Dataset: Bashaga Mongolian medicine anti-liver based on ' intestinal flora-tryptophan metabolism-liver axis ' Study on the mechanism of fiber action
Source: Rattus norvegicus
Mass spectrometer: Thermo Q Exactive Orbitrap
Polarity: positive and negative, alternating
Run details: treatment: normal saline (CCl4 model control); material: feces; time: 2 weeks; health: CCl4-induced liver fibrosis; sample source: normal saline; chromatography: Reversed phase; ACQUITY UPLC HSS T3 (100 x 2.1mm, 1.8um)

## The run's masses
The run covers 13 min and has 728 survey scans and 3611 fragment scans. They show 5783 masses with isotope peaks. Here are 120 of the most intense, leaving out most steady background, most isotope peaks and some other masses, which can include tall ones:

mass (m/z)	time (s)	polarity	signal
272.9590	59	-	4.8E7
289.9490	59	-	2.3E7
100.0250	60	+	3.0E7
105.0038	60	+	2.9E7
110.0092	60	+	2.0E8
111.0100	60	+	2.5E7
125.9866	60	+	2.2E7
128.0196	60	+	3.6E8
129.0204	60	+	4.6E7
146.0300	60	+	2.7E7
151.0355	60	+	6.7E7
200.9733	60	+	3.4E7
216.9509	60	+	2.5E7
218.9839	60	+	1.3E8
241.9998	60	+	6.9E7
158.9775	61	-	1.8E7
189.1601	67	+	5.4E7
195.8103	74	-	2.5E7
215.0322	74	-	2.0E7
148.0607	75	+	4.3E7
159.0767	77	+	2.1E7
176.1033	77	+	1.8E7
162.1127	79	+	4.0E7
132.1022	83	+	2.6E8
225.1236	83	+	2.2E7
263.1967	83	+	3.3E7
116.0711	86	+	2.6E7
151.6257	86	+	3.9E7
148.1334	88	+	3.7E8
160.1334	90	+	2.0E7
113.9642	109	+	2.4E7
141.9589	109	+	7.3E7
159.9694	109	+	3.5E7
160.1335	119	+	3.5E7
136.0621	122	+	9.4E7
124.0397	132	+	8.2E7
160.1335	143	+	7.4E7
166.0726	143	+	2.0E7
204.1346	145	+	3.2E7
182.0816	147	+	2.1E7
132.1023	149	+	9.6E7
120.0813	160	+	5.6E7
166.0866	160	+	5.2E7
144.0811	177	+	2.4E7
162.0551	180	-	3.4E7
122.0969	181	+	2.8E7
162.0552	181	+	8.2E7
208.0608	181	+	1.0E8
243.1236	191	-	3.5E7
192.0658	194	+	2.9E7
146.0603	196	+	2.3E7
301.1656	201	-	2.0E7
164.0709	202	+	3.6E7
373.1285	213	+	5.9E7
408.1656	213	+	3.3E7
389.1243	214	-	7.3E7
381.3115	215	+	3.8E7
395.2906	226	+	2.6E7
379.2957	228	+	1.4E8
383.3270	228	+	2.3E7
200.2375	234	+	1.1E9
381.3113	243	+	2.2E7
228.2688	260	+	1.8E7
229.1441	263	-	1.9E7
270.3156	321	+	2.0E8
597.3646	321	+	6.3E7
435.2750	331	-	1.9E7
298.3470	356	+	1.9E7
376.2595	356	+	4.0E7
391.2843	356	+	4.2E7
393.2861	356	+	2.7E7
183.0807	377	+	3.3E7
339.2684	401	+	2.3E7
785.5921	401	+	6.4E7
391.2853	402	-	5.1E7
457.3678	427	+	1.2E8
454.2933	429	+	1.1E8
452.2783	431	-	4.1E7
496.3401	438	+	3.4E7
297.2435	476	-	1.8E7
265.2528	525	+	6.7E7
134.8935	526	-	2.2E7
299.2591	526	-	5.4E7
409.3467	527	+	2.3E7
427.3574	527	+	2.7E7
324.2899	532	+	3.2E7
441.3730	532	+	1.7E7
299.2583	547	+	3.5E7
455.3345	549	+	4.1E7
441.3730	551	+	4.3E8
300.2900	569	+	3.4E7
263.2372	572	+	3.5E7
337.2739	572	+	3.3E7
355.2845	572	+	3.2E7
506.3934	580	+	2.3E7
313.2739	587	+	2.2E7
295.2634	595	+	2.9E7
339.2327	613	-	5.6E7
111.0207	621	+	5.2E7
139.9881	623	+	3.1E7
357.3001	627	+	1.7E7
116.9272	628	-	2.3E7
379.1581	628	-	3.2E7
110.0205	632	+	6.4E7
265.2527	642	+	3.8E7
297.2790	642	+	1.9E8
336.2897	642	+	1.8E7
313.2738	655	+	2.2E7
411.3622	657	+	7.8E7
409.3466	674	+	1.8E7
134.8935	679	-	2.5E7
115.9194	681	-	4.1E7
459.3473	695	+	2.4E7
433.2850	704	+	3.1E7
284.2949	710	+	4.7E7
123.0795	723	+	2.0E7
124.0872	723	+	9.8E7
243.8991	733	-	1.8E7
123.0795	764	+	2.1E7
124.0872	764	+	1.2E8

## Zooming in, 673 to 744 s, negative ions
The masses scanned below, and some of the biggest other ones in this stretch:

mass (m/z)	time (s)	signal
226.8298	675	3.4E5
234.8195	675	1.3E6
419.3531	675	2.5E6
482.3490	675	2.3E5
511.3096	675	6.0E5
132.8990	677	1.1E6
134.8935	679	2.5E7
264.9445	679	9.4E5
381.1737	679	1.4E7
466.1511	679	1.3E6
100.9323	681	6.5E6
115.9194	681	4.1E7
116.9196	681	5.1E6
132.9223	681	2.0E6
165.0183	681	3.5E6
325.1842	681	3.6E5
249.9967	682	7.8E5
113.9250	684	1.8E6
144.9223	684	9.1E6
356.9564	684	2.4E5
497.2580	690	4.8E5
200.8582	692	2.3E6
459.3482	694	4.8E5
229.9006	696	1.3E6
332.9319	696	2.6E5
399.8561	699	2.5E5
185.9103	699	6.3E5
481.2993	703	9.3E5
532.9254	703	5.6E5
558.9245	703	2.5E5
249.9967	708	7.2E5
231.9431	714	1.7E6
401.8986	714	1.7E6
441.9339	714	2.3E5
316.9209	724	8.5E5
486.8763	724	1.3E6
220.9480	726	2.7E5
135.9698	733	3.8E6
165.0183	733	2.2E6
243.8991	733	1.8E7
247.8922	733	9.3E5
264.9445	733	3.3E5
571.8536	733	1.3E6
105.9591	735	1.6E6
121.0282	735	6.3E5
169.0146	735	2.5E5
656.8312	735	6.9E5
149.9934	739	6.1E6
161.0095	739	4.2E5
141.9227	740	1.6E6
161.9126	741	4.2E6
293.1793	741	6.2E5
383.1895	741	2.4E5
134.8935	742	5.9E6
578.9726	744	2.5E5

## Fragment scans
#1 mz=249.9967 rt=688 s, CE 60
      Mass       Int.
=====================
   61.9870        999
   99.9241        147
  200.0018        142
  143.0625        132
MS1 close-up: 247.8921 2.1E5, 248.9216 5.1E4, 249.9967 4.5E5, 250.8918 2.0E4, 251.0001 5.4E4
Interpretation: Likely inorganic or metal-containing ion.

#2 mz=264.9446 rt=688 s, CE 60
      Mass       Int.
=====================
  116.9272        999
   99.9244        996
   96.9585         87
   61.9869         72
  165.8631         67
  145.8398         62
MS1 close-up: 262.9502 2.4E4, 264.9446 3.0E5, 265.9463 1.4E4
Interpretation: Likely inorganic or metal-containing ion.

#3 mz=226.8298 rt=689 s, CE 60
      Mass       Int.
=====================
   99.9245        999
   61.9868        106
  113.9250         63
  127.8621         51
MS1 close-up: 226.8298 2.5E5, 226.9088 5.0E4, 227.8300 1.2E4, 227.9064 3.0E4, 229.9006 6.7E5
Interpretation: Likely inorganic or metal-containing ion. This scan alone may not settle the call.

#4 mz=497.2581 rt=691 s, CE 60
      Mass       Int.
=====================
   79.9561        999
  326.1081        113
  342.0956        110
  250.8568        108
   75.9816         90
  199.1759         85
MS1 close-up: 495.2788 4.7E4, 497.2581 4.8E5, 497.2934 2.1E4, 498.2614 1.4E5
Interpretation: Ion formula probably C26H41O7S-. This scan alone may not settle the call.

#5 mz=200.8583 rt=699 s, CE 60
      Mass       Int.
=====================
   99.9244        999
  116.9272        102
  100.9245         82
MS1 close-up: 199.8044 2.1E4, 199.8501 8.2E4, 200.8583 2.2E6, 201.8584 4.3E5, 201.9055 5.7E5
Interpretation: Likely inorganic or metal-containing ion.

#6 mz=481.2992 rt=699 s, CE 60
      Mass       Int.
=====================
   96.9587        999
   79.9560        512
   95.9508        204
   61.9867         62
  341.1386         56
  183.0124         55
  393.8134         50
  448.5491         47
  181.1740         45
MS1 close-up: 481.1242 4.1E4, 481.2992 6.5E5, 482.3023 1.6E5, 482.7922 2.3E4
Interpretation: Ion formula probably C27H45O5S-.

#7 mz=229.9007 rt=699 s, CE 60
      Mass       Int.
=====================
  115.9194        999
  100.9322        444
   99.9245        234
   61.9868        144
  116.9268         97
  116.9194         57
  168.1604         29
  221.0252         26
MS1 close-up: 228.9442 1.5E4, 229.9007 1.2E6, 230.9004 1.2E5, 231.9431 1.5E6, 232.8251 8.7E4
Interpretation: Likely inorganic or metal-containing ion.

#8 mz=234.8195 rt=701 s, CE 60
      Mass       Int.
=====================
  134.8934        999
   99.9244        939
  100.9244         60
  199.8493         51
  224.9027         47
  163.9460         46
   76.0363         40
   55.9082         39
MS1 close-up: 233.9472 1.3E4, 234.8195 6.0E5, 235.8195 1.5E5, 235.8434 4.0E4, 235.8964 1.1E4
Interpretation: Likely inorganic or metal-containing ion.

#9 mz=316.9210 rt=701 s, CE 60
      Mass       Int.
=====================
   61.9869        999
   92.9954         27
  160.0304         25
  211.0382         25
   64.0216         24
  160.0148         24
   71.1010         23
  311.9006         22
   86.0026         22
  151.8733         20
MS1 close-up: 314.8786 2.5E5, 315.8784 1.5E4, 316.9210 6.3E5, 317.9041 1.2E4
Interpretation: Ion formula probably C7H8ClO6P2S-. This scan alone may not settle the call. Some main peaks are unassigned, so the spectrum may be mixed.

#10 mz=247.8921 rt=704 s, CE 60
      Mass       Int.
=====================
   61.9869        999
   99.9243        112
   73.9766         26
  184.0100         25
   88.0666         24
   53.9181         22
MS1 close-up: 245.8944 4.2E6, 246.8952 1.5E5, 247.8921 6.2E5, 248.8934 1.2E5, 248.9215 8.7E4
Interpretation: Likely inorganic or metal-containing ion.

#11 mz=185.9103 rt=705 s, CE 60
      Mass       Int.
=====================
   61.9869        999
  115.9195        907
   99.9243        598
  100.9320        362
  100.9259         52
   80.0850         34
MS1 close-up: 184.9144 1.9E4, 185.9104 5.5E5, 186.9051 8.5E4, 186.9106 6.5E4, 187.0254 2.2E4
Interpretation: Likely inorganic or metal-containing ion.

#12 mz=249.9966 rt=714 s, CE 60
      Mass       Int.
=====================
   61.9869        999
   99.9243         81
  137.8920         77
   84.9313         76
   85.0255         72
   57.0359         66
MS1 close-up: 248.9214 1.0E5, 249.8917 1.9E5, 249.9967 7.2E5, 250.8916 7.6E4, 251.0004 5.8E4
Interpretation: Likely inorganic or metal-containing ion.

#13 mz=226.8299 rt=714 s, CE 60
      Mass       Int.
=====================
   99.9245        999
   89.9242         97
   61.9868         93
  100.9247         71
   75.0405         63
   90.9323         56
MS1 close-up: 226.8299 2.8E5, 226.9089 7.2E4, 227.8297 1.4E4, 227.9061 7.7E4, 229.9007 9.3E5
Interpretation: Likely inorganic or metal-containing ion.

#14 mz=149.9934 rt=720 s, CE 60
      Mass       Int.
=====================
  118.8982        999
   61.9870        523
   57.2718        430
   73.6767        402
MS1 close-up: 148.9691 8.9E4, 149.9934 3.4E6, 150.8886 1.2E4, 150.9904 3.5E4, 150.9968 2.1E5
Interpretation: Likely inorganic or metal-containing ion. This scan alone may not settle the call.

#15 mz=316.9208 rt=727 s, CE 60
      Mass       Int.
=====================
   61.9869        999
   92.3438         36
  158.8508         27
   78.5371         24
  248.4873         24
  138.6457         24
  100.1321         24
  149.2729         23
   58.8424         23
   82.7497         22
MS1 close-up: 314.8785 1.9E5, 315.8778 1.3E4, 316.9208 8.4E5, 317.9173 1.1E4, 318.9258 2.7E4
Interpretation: Ion formula probably C7H8ClO6P2S-. This scan alone may not settle the call. Some main peaks are unassigned, so the spectrum may be mixed.

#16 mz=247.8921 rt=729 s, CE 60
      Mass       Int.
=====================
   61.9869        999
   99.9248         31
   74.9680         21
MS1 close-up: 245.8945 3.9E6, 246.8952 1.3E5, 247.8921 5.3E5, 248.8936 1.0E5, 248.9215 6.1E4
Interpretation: Likely inorganic or metal-containing ion.

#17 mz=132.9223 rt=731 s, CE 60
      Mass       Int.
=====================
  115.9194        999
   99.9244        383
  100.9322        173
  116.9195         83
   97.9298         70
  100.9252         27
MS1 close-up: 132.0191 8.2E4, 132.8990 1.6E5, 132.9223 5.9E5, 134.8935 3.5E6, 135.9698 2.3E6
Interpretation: Likely inorganic or metal-containing ion.

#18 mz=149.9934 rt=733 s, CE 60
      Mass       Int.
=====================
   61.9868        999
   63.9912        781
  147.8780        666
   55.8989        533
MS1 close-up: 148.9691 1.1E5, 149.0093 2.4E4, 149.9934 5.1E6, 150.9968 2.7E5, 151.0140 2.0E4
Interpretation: Likely inorganic or metal-containing ion.

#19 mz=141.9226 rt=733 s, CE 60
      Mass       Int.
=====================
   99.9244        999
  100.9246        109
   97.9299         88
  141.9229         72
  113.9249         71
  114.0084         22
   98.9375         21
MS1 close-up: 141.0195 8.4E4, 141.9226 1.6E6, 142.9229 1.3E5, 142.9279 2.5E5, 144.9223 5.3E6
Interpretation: Likely inorganic or metal-containing ion.

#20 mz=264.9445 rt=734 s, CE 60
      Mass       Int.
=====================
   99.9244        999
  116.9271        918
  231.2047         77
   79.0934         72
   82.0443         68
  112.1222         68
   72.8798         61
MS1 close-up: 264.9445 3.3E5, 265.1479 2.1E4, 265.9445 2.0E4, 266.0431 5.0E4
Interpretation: Likely inorganic or metal-containing ion.

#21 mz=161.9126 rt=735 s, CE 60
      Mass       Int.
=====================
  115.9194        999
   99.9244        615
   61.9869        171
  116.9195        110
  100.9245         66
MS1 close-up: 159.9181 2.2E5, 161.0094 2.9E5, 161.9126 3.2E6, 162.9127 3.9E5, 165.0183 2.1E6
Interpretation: Likely inorganic or metal-containing ion.

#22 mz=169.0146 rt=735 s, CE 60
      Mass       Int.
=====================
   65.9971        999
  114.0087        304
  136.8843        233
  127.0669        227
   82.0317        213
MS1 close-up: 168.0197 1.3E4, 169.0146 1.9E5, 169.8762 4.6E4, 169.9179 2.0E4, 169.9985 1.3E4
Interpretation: Ion formula C7H5O5-; adduct and structure open. This scan alone may not settle the call.

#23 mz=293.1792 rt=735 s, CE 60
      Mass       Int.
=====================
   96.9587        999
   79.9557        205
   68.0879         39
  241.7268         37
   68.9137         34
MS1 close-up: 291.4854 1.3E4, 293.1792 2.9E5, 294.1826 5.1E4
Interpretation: C14H29O4S-; most likely C14H30O4S as [M-H]-. No structure assigned.

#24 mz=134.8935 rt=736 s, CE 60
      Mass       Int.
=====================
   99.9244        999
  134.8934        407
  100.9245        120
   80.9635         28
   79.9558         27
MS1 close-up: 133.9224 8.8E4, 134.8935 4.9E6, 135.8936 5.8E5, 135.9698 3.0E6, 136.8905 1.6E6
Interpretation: Likely inorganic or metal-containing ion.

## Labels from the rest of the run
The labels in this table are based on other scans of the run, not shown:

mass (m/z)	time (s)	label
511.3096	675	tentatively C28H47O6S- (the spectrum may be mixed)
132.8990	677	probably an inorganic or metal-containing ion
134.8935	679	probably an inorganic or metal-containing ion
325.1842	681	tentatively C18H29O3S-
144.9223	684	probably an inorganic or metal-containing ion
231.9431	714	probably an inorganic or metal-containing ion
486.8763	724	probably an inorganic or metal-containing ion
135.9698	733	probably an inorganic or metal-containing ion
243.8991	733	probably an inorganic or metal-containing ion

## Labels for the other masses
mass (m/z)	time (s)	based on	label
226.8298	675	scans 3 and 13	probably an inorganic or metal-containing ion
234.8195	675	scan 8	probably an inorganic or metal-containing ion
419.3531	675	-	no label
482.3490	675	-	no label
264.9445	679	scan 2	probably an inorganic or metal-containing ion
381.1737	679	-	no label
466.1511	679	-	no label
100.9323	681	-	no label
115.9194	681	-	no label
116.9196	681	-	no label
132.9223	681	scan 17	probably an inorganic or metal-containing ion
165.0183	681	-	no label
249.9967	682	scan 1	probably an inorganic or metal-containing ion
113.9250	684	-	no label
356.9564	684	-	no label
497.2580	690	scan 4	tentatively C26H41O7S-
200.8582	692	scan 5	probably an inorganic or metal-containing ion
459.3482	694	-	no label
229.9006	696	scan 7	probably an inorganic or metal-containing ion
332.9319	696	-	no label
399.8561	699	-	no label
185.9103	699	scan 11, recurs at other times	probably an inorganic or metal-containing ion (perhaps background, or a peak's tail)
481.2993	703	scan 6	tentatively C27H45O5S-
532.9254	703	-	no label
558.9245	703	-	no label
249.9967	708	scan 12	probably an inorganic or metal-containing ion
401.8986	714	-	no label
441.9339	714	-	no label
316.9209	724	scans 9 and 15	tentatively C7H8ClO6P2S- (the spectrum may be mixed)
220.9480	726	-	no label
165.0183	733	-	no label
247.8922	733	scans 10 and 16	probably an inorganic or metal-containing ion
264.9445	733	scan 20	probably an inorganic or metal-containing ion
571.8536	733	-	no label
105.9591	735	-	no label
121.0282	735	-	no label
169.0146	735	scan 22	probably C7H5O5-
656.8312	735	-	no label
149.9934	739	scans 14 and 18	probably an inorganic or metal-containing ion
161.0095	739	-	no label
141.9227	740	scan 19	probably an inorganic or metal-containing ion
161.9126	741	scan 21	probably an inorganic or metal-containing ion
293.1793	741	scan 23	probably C14H30O4S [M-H]-
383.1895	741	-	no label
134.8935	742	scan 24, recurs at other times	probably an inorganic or metal-containing ion (perhaps background, or a peak's tail)
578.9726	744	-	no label